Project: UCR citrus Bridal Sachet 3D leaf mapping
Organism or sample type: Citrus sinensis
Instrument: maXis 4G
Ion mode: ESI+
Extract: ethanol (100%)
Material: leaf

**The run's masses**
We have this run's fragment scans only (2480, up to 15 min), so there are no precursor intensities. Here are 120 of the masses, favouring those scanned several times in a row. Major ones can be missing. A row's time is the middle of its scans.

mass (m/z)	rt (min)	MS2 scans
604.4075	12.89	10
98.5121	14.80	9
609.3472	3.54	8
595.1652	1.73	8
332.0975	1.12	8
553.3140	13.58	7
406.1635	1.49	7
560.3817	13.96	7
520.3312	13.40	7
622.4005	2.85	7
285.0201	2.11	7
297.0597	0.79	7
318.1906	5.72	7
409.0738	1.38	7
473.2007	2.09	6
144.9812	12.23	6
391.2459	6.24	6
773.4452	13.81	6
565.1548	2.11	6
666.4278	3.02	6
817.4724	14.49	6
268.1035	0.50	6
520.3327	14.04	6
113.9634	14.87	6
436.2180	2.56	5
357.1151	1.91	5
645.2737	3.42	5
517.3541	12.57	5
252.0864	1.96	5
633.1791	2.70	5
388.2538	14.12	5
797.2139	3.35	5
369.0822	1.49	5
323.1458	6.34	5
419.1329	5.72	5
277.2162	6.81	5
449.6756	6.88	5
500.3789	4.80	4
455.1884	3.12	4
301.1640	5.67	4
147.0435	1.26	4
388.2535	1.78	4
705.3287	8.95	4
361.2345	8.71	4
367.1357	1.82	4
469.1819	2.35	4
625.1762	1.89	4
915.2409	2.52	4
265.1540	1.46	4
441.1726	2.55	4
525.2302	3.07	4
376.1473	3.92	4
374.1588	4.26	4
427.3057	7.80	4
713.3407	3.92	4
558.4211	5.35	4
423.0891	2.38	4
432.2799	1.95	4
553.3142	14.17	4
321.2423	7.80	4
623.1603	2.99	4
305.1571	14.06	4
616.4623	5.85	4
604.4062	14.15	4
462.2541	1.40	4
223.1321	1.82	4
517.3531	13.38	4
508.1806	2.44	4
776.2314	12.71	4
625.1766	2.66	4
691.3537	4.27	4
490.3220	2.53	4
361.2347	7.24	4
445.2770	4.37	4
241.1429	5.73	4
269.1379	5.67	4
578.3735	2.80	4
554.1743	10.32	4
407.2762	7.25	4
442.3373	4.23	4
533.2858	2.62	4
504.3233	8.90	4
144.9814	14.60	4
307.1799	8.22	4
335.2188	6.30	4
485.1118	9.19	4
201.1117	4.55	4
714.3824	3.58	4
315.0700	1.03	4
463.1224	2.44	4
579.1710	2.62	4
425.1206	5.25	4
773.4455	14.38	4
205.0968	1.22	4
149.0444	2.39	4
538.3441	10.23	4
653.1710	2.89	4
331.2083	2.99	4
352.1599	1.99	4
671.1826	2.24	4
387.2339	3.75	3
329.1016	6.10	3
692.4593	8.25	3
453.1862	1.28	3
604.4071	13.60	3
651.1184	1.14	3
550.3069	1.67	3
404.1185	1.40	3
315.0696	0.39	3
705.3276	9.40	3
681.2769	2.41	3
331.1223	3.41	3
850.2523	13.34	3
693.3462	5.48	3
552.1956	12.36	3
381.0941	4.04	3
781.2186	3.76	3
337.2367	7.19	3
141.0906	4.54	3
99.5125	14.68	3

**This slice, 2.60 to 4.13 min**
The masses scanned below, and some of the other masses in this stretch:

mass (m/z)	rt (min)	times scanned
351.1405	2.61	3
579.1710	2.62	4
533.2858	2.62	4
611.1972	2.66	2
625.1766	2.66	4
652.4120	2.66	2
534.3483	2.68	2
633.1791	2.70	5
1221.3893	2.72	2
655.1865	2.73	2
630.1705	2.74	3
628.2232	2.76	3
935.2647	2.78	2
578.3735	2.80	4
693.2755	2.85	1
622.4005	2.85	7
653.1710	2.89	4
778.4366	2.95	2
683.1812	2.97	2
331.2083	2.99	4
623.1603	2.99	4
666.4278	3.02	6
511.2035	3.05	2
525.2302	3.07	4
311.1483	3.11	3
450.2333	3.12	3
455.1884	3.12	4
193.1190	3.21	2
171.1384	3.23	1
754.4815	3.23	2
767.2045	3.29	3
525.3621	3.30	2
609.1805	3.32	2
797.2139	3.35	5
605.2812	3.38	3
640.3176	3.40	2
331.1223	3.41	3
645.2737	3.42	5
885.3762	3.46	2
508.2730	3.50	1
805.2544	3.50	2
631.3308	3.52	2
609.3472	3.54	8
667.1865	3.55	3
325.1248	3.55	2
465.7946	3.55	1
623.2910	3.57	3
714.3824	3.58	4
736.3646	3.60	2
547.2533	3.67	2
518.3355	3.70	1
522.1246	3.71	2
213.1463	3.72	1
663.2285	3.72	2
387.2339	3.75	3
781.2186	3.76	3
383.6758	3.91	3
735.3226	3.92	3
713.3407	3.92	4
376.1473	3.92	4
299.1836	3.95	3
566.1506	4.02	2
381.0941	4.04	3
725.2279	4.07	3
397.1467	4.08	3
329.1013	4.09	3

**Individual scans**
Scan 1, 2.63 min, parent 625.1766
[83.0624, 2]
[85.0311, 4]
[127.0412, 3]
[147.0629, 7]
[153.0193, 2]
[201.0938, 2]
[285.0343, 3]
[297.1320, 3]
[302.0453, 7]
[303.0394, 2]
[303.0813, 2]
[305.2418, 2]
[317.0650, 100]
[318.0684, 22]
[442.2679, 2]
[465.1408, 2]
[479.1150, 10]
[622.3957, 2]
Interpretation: Tentative: isorhamnetin-3-O-rutinoside (C28H32O16, [M+H]+), COc1cc(-c2oc3cc(O)cc(O)c3c(=O)c2OC2OC(COC3OC(C)C(O)C(O)C3O)C(O)C(O)C2O)ccc1O, or a close isomer. Alternative with the same formula: Isorhamnetin 3-O-neohesperidoside (COc1cc(-c2oc3cc(O)cc(O)c3c(=O)c2OC2OC(CO)C(O)C(O)C2OC2OC(C)C(O)C(O)C2O)ccc1O).
Assigned peaks: 317.0650 C16H13O7+

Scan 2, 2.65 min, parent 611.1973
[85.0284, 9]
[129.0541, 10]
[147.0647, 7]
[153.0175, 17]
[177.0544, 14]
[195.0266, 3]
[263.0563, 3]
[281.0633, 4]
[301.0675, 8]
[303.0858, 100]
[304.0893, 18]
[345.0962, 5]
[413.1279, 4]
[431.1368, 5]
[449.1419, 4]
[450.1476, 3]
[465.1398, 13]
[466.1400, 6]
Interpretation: Level 2: Hesperidin | C28H34O15 | [M+H]+ | COc1ccc(C2CC(=O)c3c(O)cc(OC4OC(COC5OC(C)C(O)C(O)C5O)C(O)C(O)C4O)cc3O2)cc1O Ambiguous: 7-[(2-O-alpha-L-Rhamnopyranosyl-beta-D-glucopyranosyl)oxy]-4',5-dihydroxy-3'-methoxyflavanone (COc1cc(C2CC(=O)c3c(O)cc(OC4OC(CO)C(O)C(O)C4OC4OC(C)C(O)C(O)C4O)cc3O2)ccc1O) fits too.
Assigned peaks: 85.0284 C4H5O2+; 129.0541 C6H9O3+; 153.0175 C7H5O4+; 177.0544 C10H9O3+; 195.0266 C9H7O5+; 263.0563 C13H11O6+; 281.0633 C13H13O7+; 301.0675 C16H13O6+; 303.0858 C16H15O6+; 345.0962 C18H17O7+; 413.1279 C15H25O13+; 431.1368 C15H27O14+; 449.1419 C22H25O10+; 465.1398 C22H25O11+

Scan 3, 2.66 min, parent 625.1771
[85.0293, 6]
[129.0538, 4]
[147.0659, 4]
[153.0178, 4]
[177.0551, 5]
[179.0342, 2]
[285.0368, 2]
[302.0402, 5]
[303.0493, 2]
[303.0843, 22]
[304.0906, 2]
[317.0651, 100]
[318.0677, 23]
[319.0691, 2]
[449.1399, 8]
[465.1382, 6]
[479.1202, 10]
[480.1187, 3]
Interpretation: Ion formula C28H33O16+; adduct and structure open. Confidence 1.00.
Assigned peaks: 85.0293 C4H5O2+; 129.0538 C6H9O3+; 147.0659 C6H11O4+; 177.0551 C10H9O3+; 303.0843 C16H15O6+; 317.0651 C16H13O7+; 449.1399 C22H25O10+; 465.1382 C22H25O11+; 479.1202 C22H23O12+

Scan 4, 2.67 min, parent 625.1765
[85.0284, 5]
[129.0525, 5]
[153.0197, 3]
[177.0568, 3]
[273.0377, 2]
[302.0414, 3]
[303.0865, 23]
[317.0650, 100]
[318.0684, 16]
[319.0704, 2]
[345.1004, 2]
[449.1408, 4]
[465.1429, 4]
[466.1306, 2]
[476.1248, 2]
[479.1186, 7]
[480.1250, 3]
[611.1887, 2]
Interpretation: Ion formula C28H33O16+; adduct and structure open. Confidence 1.00.
Assigned peaks: 85.0284 C4H5O2+; 303.0865 C16H15O6+; 317.0650 C16H13O7+; 479.1186 C22H23O12+

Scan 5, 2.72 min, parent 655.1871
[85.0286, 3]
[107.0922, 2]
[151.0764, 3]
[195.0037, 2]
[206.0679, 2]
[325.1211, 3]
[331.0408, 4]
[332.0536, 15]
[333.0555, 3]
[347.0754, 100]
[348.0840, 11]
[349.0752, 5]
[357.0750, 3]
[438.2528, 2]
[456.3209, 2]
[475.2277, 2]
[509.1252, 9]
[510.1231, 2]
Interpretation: Ion formula C29H35O17+; adduct and structure open. Confidence 1.00.
Assigned peaks: 347.0754 C17H15O8+; 349.0752 C13H17O11+; 509.1252 C23H25O13+

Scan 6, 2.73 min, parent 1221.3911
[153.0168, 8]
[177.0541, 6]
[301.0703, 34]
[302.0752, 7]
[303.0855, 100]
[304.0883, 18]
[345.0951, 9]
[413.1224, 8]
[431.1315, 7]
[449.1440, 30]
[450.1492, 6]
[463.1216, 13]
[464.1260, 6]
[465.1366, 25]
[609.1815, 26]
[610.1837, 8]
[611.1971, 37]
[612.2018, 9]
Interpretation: Comes out with scan 2, and together they fit one molecule, C28H34O15, as [M+H]+ there and [2M+H]+ here. The ion is then C56H69O30+.
Assigned peaks: 153.0168 C7H5O4+; 177.0541 C10H9O3+; 301.0703 C16H13O6+; 303.0855 C16H15O6+; 345.0951 C18H17O7+; 413.1224 C22H21O8+; 431.1315 C22H23O9+; 463.1216 C22H23O11+; 465.1366 C22H25O11+

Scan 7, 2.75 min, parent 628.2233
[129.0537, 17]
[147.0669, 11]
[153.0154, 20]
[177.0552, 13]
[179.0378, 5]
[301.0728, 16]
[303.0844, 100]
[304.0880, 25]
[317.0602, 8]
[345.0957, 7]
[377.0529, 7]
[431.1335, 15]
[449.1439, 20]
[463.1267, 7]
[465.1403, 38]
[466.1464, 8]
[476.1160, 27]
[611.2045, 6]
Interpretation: Ion formula C28H38NO15+; adduct and structure open. Confidence 1.00.
Assigned peaks: 129.0537 C6H9O3+; 177.0552 C10H9O3+; 303.0844 C16H15O6+; 345.0957 C18H17O7+; 377.0529 C10H17O15+; 431.1335 C22H23O9+; 449.1439 C22H25O10+

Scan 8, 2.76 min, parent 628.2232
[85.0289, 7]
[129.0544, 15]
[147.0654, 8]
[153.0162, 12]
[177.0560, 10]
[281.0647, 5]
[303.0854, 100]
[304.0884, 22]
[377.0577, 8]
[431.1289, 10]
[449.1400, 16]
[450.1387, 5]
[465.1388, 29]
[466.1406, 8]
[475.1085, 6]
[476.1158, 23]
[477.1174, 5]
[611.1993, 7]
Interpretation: Hesperidin, COc1ccc(C2CC(=O)c3c(O)cc(OC4OC(COC5OC(C)C(O)C(O)C5O)C(O)C(O)C4O)cc3O2)cc1O or a close isomer (C28H34O15, [M+NH4]+). Confidence 0.96.
Assigned peaks: 85.0289 C4H5O2+; 129.0544 C6H9O3+; 147.0654 C6H11O4+; 153.0162 C7H5O4+; 281.0647 C13H13O7+; 303.0854 C16H15O6+; 431.1289 C22H23O9+; 449.1400 C22H25O10+; 450.1387 C21H24NO10+; 465.1388 C22H25O11+; 475.1085 C19H23O14+; 611.1993 C28H35O15+ loss of NH3
Chance of each structure for C28H34O15 [M+NH4]+: Hesperidin, COc1ccc(C2CC(=O)c3c(O)cc(OC4OC(COC5OC(C)C(O)C(O)C5O)C(O)C(O)C4O)cc3O2)cc1O, p=36%; Neohesperidin, COc1ccc(C2CC(=O)c3c(O)cc(OC4OC(CO)C(O)C(O)C4OC4OC(C)C(O)C(O)C4O)cc3O2)cc1O, p=11%; Clematin, COc1cc(C2CC(=O)c3c(O)cc(OC4OC(COC5OC(C)C(O)C(O)C5O)C(O)C(O)C4O)cc3O2)ccc1O, p=4%; something else, p=49%

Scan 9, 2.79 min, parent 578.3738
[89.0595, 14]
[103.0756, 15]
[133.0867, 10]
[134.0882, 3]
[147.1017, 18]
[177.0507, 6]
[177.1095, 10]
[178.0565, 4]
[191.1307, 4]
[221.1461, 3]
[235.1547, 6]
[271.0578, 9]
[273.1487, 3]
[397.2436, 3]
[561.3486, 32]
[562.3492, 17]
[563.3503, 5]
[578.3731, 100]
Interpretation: Likely formula C25H52O13 ([M+NH4]+, ion C25H56NO13+). Confidence 0.92.
Assigned peaks: 89.0595 C4H9O2+; 103.0756 C5H11O2+; 133.0867 C6H13O3+; 147.1017 C7H15O3+; 235.1547 C11H23O5+; 273.1487 C17H21O3+; 561.3486 C25H53O13+ loss of NH3; 578.3731 C25H56NO13+ (precursor)
Chance of each structure for C25H52O13 [M+NH4]+: COCCOCCOCCOCCOCCOCCOCCOCCOCCOCCOCCOCCO, p=53%; something else, p=47%

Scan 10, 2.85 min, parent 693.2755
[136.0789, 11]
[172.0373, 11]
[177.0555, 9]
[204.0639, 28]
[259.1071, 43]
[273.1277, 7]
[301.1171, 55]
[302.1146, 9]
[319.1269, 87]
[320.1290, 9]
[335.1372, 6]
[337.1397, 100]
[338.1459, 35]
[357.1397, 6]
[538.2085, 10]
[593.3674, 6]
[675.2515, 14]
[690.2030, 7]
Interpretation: Likely formula C35H40N4O11 ([M+H]+, ion C35H41N4O11+). This scan alone may not settle the call. Confidence 0.75.
Assigned peaks: 177.0555 C10H9O3+; 204.0639 C11H10NO3+; 259.1071 C14H15N2O3+; 301.1171 C16H17N2O4+; 319.1269 C16H19N2O5+

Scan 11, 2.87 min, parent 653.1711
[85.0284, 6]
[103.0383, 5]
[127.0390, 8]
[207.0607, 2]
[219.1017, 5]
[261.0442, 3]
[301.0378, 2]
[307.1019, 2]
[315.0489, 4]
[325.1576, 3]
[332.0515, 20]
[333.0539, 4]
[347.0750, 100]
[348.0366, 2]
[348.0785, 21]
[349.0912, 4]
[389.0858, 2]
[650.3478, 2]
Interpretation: Ion formula C29H33O17+; adduct and structure open. Confidence 1.00.
Assigned peaks: 85.0284 C4H5O2+; 103.0383 C4H7O3+; 127.0390 C6H7O3+; 219.1017 C13H15O3+; 347.0750 C17H15O8+

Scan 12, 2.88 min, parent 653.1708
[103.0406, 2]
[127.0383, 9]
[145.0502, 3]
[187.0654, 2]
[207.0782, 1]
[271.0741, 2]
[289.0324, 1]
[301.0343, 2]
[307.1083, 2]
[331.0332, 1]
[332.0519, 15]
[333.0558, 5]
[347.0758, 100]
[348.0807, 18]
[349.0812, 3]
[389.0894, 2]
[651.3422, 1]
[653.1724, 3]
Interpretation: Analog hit: Spinacetin 3-gentiobioside | COc1cc(-c2oc3cc(O)c(OC)c(O)c3c(=O)c2OC2OC(COC3OC(CO)C(O)C(O)C3O)C(O)C(O)C2O)ccc1O | [M+H]+ | delta -18.0106 | -H2O. (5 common, 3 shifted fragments) Ion formula C29H33O17+. The link is tentative.
Assigned peaks: 127.0383 C6H7O3+; 145.0502 C6H9O4+; 289.0324 C14H9O7+; 347.0758 C17H15O8+; 653.1724 C29H33O17+ (precursor)

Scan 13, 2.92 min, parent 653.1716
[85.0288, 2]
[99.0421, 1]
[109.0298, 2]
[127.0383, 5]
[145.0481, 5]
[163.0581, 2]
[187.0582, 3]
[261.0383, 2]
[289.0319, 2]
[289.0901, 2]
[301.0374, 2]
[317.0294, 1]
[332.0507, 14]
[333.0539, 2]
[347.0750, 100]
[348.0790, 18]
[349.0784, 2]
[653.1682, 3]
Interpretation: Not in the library, but it fragments like Spinacetin 3-gentiobioside (COc1cc(-c2oc3cc(O)c(OC)c(O)c3c(=O)c2OC2OC(COC3OC(CO)C(O)C(O)C3O)C(O)C(O)C2O)ccc1O) offset by -18.0106 = -H2O. 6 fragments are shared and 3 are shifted. That gives C29H33O17+. Reads as water lost: an anhydro form, or an in-source dehydration ion of the same compound. The scaffold is a hypothesis.
Assigned peaks: 85.0288 C4H5O2+; 127.0383 C6H7O3+; 145.0481 C6H9O4+; 163.0581 C6H11O5+; 261.0383 C13H9O6+; 289.0319 C14H9O7+; 317.0294 C15H9O8+; 347.0750 C17H15O8+; 653.1682 C29H33O17+ (precursor)

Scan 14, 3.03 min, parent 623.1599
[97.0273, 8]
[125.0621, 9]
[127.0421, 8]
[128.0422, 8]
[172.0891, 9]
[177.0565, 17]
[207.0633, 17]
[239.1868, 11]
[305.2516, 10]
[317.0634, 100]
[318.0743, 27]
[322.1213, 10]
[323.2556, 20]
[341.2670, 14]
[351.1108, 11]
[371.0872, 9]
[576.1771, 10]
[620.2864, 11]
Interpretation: Ion formula C28H31O16+; adduct and structure open. Confidence 0.95.
Assigned peaks: 97.0273 C5H5O2+; 207.0633 C11H11O4+; 317.0634 C16H13O7+

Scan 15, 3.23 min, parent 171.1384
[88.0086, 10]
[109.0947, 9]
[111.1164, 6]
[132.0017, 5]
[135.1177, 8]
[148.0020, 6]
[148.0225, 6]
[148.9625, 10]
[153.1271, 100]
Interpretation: Likely formula C10H18O2 ([M+H]+, ion C10H19O2+). This scan alone may not settle the call. Confidence 0.88.
Assigned peaks: 111.1164 C8H15+ loss of C2H4O2; 135.1177 C10H15+ loss of 2 H2O; 153.1271 C10H17O+ loss of H2O
Chance of each structure for C10H18O2 [M+H]+: delta-Decalactone, CCCCCC1CCCC(=O)O1, p=19%; Citronellic acid, CC(C)=CCCC(C)CC(=O)O, p=8%; something else, p=73%

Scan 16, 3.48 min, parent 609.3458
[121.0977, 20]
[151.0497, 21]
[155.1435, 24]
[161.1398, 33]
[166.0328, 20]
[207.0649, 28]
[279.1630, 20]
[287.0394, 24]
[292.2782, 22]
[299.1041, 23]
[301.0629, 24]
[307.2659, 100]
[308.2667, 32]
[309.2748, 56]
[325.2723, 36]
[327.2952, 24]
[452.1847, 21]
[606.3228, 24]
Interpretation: By mass alone: 161.1398 C6H17N4O+, 155.1435 C10H19O+.

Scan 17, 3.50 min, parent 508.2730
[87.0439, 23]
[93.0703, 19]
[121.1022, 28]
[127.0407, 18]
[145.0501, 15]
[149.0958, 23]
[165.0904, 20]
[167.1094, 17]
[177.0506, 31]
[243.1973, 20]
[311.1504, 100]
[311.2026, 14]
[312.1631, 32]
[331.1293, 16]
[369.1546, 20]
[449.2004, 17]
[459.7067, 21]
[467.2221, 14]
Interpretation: Losses from the precursor: C3H9N to 449.2004. By mass alone: 121.1022 C9H13+, 93.0703 C7H9+, 87.0439 C4H7O2+.

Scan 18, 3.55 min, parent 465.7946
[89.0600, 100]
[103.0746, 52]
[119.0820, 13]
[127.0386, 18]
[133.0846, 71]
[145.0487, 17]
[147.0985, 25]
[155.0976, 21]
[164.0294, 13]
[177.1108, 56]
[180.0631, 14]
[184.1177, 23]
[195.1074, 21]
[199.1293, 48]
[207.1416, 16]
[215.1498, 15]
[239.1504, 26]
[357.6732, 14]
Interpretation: By mass alone: 89.0600 C4H9O2+. Possible markers: 89.0600 (polyethylene glycol unit).

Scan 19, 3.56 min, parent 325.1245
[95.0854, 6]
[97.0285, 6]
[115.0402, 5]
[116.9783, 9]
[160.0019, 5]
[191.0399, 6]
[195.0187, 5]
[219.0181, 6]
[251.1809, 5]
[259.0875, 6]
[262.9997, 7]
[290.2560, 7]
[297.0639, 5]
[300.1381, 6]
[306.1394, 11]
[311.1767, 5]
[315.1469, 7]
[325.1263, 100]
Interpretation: By mass alone: 95.0854 C7H11+.

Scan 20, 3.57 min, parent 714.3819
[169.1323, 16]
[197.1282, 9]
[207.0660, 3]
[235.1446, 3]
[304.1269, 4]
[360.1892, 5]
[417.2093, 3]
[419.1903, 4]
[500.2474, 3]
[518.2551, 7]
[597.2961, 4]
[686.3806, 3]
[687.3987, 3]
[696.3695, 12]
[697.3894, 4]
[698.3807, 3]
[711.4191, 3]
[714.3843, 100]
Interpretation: Likely formula C35H51N7O9 ([M+H]+, ion C35H52N7O9+). Confidence 0.92.
Assigned peaks: 169.1323 C9H17N2O+; 197.1282 C10H17N2O2+; 235.1446 C13H19N2O2+; 597.2961 C30H41N6O7+; 686.3806 C34H52N7O8+ loss of CO; 696.3695 C35H50N7O8+ loss of H2O; 714.3843 C35H52N7O9+ (precursor)
Chance of each structure for C35H51N7O9 [M+H]+: CC(C)C1NC(=O)C2CCCN2C(=O)C(C(C)C)NC(=O)C2CCCN2C(=O)C(C(C)O)NC(=O)CNC(=O)C(Cc2ccc(O)cc2)NC1=O (in silico), p=21%; something else, p=79%

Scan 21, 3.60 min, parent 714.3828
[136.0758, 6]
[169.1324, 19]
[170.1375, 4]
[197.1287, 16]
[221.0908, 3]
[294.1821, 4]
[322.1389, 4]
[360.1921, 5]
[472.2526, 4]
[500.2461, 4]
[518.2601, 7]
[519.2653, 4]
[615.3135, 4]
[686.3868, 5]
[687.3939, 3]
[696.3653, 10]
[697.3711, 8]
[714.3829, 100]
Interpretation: Likely formula C35H51N7O9 ([M+H]+, ion C35H52N7O9+). Confidence 0.96.
Assigned peaks: 136.0758 C8H10NO+; 169.1324 C9H17N2O+; 197.1287 C10H17N2O2+; 221.0908 C11H13N2O3+; 615.3135 C30H43N6O8+ loss of C5H9NO; 686.3868 C34H52N7O8+ loss of CO; 696.3653 C35H50N7O8+ loss of H2O; 714.3829 C35H52N7O9+ (precursor)
Chance of each structure for C35H51N7O9 [M+H]+: CC(C)C1NC(=O)C2CCCN2C(=O)C(C(C)C)NC(=O)C2CCCN2C(=O)C(C(C)O)NC(=O)CNC(=O)C(Cc2ccc(O)cc2)NC1=O (in silico), p=21%; something else, p=79%

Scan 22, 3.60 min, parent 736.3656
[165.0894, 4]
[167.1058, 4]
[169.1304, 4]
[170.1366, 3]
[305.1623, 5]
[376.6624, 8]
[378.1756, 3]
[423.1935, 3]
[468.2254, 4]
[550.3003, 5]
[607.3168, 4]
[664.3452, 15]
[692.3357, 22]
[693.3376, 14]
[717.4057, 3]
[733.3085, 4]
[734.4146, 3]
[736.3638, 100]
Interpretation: Appears at about the same time as scan 20, and together they fit one molecule, C35H51N7O9, as [M+H]+ there and [M+Na]+ here. The ion is then C35H51N7NaO9+.
Assigned peaks: 167.1058 C10H15O2+; 169.1304 C7H18N2NaO+; 170.1366 C5H17N5Na+; 607.3168 C30H44N6NaO6+; 736.3638 C35H51N7NaO9+ (precursor)

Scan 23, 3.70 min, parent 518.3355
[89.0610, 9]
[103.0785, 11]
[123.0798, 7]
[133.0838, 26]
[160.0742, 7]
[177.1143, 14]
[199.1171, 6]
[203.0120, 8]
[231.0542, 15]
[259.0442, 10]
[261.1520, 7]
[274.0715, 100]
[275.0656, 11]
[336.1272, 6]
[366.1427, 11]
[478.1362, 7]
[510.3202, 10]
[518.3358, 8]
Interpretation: Ion formula probably C26H48NO9+. This spectrum alone may not be enough to confirm it.

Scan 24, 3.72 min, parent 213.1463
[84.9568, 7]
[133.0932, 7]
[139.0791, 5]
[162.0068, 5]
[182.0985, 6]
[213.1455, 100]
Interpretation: Ion formula probably C10H22NaO3+. This ion alone may not settle the call.

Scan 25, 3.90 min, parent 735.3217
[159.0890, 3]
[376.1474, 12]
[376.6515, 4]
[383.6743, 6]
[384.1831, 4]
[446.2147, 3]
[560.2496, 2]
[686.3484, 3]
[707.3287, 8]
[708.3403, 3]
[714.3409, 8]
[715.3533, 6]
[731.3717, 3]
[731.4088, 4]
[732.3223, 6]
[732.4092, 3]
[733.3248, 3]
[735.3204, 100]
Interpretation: Tentatively Citrusin II, CC1NC(=O)C2CCCN2C(=O)CNC(=O)CNC(=O)C(Cc2c[nH]c3ccccc23)NC(=O)C(Cc2ccccc2)NC(=O)C2CCCN2C1=O or a related isomer (C37H44N8O7, [M+Na]+). This scan alone may not settle the call. Confidence 0.51.
Assigned peaks: 159.0890 C8H12N2Na+; 707.3287 C36H44N8NaO6+ loss of CO; 735.3204 C37H44N8NaO7+ (precursor)

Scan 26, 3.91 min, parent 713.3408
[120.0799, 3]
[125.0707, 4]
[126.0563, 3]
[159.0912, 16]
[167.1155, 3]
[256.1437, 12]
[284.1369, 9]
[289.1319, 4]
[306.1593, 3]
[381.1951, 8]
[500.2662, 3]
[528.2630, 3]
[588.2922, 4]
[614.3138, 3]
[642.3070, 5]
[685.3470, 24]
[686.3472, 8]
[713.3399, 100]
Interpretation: Comes out with scan 25, and the two masses fit one molecule, C37H44N8O7, as [M+Na]+ there and [M+H]+ here. That would make the ion C37H45N8O7+.
Assigned peaks: 120.0799 C8H10N+; 125.0707 C6H9N2O+; 159.0912 C10H11N2+; 256.1437 C15H18N3O+; 289.1319 C19H17N2O+; 306.1593 C19H20N3O+; 642.3070 C34H40N7O6+ loss of C3H5NO; 685.3470 C36H45N8O6+ loss of CO; 713.3399 C37H45N8O7+ (precursor)
Chance of each structure for C37H44N8O7 [M+H]+: CC1NC(=O)CNC(=O)CNC(=O)C(Cc2ccccc2)NC(=O)C(Cc2c[nH]c3ccccc23)NC(=O)C2CCCN2C(=O)C2CCCN2C1=O (in silico), p=21%; something else, p=79%

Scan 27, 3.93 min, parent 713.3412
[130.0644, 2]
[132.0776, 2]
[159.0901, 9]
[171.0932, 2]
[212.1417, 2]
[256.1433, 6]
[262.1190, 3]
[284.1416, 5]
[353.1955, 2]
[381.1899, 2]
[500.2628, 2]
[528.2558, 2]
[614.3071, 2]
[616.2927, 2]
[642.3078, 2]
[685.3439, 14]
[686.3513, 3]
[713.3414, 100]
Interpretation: Appears at about the same time as scan 25, and together they fit one molecule, C37H44N8O7, as [M+Na]+ there and [M+H]+ here. That would make the ion C37H45N8O7+.
Assigned peaks: 130.0644 C9H8N+; 159.0901 C10H11N2+; 212.1417 C15H18N+; 256.1433 C15H18N3O+; 614.3071 C33H40N7O5+ loss of C4H5NO2; 685.3439 C36H45N8O6+ loss of CO; 713.3414 C37H45N8O7+ (precursor)
Chance of each structure for C37H44N8O7 [M+H]+: CC1NC(=O)CNC(=O)CNC(=O)C(Cc2ccccc2)NC(=O)C(Cc2c[nH]c3ccccc23)NC(=O)C2CCCN2C(=O)C2CCCN2C1=O (in silico), p=21%; something else, p=79%

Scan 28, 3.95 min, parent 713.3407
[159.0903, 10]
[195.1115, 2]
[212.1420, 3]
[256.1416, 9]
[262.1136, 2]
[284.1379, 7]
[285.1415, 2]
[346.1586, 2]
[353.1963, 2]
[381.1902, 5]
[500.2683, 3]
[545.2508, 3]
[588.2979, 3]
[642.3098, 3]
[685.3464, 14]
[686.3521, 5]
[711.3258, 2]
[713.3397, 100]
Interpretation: Elutes with scan 25, and the two masses fit one molecule, C37H44N8O7, as [M+Na]+ there and [M+H]+ here. So this ion is probably C37H45N8O7+.
Assigned peaks: 159.0903 C10H11N2+; 195.1115 C10H15N2O2+; 212.1420 C15H18N+; 262.1136 C8H16N5O5+; 284.1379 C16H18N3O2+; 685.3464 C36H45N8O6+ loss of CO; 713.3397 C37H45N8O7+ (precursor)
Chance of each structure for C37H44N8O7 [M+H]+: CC1NC(=O)CNC(=O)CNC(=O)C(Cc2ccccc2)NC(=O)C(Cc2c[nH]c3ccccc23)NC(=O)C2CCCN2C(=O)C2CCCN2C1=O (in silico), p=21%; something else, p=79%

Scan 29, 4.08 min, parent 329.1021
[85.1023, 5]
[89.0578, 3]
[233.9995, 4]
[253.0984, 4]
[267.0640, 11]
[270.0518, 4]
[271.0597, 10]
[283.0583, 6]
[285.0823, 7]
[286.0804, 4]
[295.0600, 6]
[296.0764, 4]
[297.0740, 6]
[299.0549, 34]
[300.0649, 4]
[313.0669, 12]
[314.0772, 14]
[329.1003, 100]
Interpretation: Likely formula C18H16O6 ([M+H]+, ion C18H17O6+). Confidence 1.00.
Assigned peaks: 89.0578 C4H9O2+; 267.0640 C16H11O4+ loss of C2H6O2; 271.0597 C15H11O5+ loss of C3H6O; 283.0583 C16H11O5+ loss of C2H6O; 295.0600 C17H11O5+; 297.0740 C17H13O5+ loss of CH4O; 299.0549 C16H11O6+ loss of C2H6; 313.0669 C17H13O6+ loss of CH4; 329.1003 C18H17O6+ (precursor)
Chance of each structure for C18H16O6 [M+H]+: 4'-Hydroxy-5,6,7-trimethoxyflavone, COc1cc2oc(-c3ccc(O)cc3)cc(=O)c2c(OC)c1OC, p=12%; 7-hydroxy-2-(2,3,4-trimethoxyphenyl)chromen-4-one, COc1ccc(-c2cc(=O)c3ccc(O)cc3o2)c(OC)c1OC, p=3%; something else, p=85%

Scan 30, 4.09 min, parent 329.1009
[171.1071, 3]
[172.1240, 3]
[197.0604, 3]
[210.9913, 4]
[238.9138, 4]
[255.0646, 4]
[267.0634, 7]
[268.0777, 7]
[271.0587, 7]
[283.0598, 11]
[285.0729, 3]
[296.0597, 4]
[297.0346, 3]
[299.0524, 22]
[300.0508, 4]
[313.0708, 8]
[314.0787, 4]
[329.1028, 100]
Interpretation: Likely formula C18H16O6 ([M+H]+, ion C18H17O6+). Confidence 0.92. Class: Flavonoids.
Assigned peaks: 197.0604 C13H9O2+; 255.0646 C15H11O4+ loss of C3H6O2; 267.0634 C16H11O4+ loss of C2H6O2; 271.0587 C15H11O5+ loss of C3H6O; 283.0598 C16H11O5+ loss of C2H6O; 285.0729 C16H13O5+ loss of C2H4O; 299.0524 C16H11O6+ loss of C2H6; 313.0708 C17H13O6+ loss of CH4; 329.1028 C18H17O6+ (precursor)
Chance of each structure for C18H16O6 [M+H]+: 4'-Hydroxy-5,6,7-trimethoxyflavone, COc1cc2oc(-c3ccc(O)cc3)cc(=O)c2c(OC)c1OC, p=24%; 7-Hydroxy-2',4',5'-trimethoxyisoflavone, COc1cc(OC)c(-c2coc3cc(O)ccc3c2=O)cc1OC, p=6%; 7-Hydroxy-2-(3,4,5-trimethoxyphenyl)-4H-chromen-4-one, COc1cc(-c2cc(=O)c3ccc(O)cc3o2)cc(OC)c1OC, p=5%; 2-(2-hydroxyphenyl)-5,6,7-trimethoxychromen-4-one, COc1cc2oc(-c3ccccc3O)cc(=O)c2c(OC)c1OC, p=5%; something else, p=60%

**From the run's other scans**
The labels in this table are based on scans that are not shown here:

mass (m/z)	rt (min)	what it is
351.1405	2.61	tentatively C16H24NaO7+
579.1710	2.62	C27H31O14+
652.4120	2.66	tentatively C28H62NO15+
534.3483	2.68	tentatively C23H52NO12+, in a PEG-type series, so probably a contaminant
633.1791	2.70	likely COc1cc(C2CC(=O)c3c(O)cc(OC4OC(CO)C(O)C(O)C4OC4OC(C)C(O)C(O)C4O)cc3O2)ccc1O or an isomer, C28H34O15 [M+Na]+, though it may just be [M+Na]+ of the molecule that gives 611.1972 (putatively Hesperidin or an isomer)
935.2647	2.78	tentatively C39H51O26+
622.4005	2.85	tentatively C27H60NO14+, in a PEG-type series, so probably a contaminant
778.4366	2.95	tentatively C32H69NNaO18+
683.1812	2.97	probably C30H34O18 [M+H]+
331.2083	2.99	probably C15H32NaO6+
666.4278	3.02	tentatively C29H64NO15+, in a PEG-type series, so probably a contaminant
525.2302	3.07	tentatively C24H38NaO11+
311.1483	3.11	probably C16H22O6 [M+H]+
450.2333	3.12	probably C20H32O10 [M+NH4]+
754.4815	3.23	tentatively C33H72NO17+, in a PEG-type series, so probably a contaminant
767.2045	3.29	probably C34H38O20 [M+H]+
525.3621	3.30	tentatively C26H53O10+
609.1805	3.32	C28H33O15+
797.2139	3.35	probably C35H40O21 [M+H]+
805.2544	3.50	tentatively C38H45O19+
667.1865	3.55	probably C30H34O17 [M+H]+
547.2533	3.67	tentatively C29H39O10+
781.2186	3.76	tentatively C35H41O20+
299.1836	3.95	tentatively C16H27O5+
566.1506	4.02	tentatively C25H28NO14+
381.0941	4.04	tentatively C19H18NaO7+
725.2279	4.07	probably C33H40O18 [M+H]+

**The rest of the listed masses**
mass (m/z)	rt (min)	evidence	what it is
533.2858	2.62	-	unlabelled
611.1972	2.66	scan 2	putatively Hesperidin or an isomer, C28H34O15 [M+H]+
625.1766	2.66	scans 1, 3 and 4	tentatively isorhamnetin-3-O-rutinoside or an isomer, C28H32O16 [M+H]+
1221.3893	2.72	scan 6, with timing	probably [2M+H]+ of the molecule that gives 611.1972 (putatively Hesperidin or an isomer)
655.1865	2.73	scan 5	C29H35O17+
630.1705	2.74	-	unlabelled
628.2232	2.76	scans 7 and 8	Hesperidin or an isomer, C28H34O15 [M+NH4]+
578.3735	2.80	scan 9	probably C25H52O13 [M+NH4]+, in a PEG-type series, so probably a contaminant
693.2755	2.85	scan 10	probably C35H40N4O11 [M+H]+
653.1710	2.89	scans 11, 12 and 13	C29H33O17+
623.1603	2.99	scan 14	C28H31O16+
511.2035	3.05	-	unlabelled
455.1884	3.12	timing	probably [M+Na]+ of the molecule that gives 450.2333 (C20H32O10)
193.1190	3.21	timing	probably [M+Na]+ of the molecule that gives 171.1384 (C10H18O2)
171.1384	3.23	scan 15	probably C10H18O2 [M+H]+
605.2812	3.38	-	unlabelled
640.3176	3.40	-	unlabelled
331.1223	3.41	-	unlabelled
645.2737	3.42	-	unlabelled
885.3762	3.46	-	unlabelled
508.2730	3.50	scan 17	unlabelled
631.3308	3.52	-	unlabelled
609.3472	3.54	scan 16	unlabelled
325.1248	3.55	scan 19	unlabelled
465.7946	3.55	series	likely a PEG-type polymer or detergent, in a series 44.026 Da apart in neutral mass
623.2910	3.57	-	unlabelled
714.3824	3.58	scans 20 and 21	probably C35H51N7O9 [M+H]+
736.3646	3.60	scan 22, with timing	probably [M+Na]+ of the molecule that gives 714.3824 (C35H51N7O9)
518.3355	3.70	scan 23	tentatively C26H48NO9+
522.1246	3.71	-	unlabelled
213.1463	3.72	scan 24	tentatively C10H22NaO3+
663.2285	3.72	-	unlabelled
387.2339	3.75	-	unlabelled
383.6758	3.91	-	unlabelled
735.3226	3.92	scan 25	tentatively Citrusin II or an isomer, C37H44N8O7 [M+Na]+
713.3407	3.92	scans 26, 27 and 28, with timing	probably [M+H]+ of the molecule that gives 735.3226 (tentatively Citrusin II or an isomer)
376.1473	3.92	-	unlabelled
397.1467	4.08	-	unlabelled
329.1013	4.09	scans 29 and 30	probably C18H16O6 [M+H]+

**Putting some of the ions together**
- At 2.66 min, 2 masses probably come from one molecule, putatively Hesperidin or an isomer (C28H34O15): 611.1972 [M+H]+ and 1221.3893 [2M+H]+.
- At 3.12 min, 2 masses probably come from one molecule, C20H32O10: 450.2333 [M+NH4]+ and 455.1884 [M+Na]+.
- At 3.23 min, 2 masses probably come from one molecule, C10H18O2: 171.1384 [M+H]+ and 193.1190 [M+Na]+.
- At 3.58 min, 2 masses probably come from one molecule, C35H51N7O9: 714.3824 [M+H]+ and 736.3646 [M+Na]+.
- At 3.92 min, 2 masses probably come from one molecule, tentatively Citrusin II or an isomer (C37H44N8O7): 735.3226 [M+Na]+ and 713.3407 [M+H]+.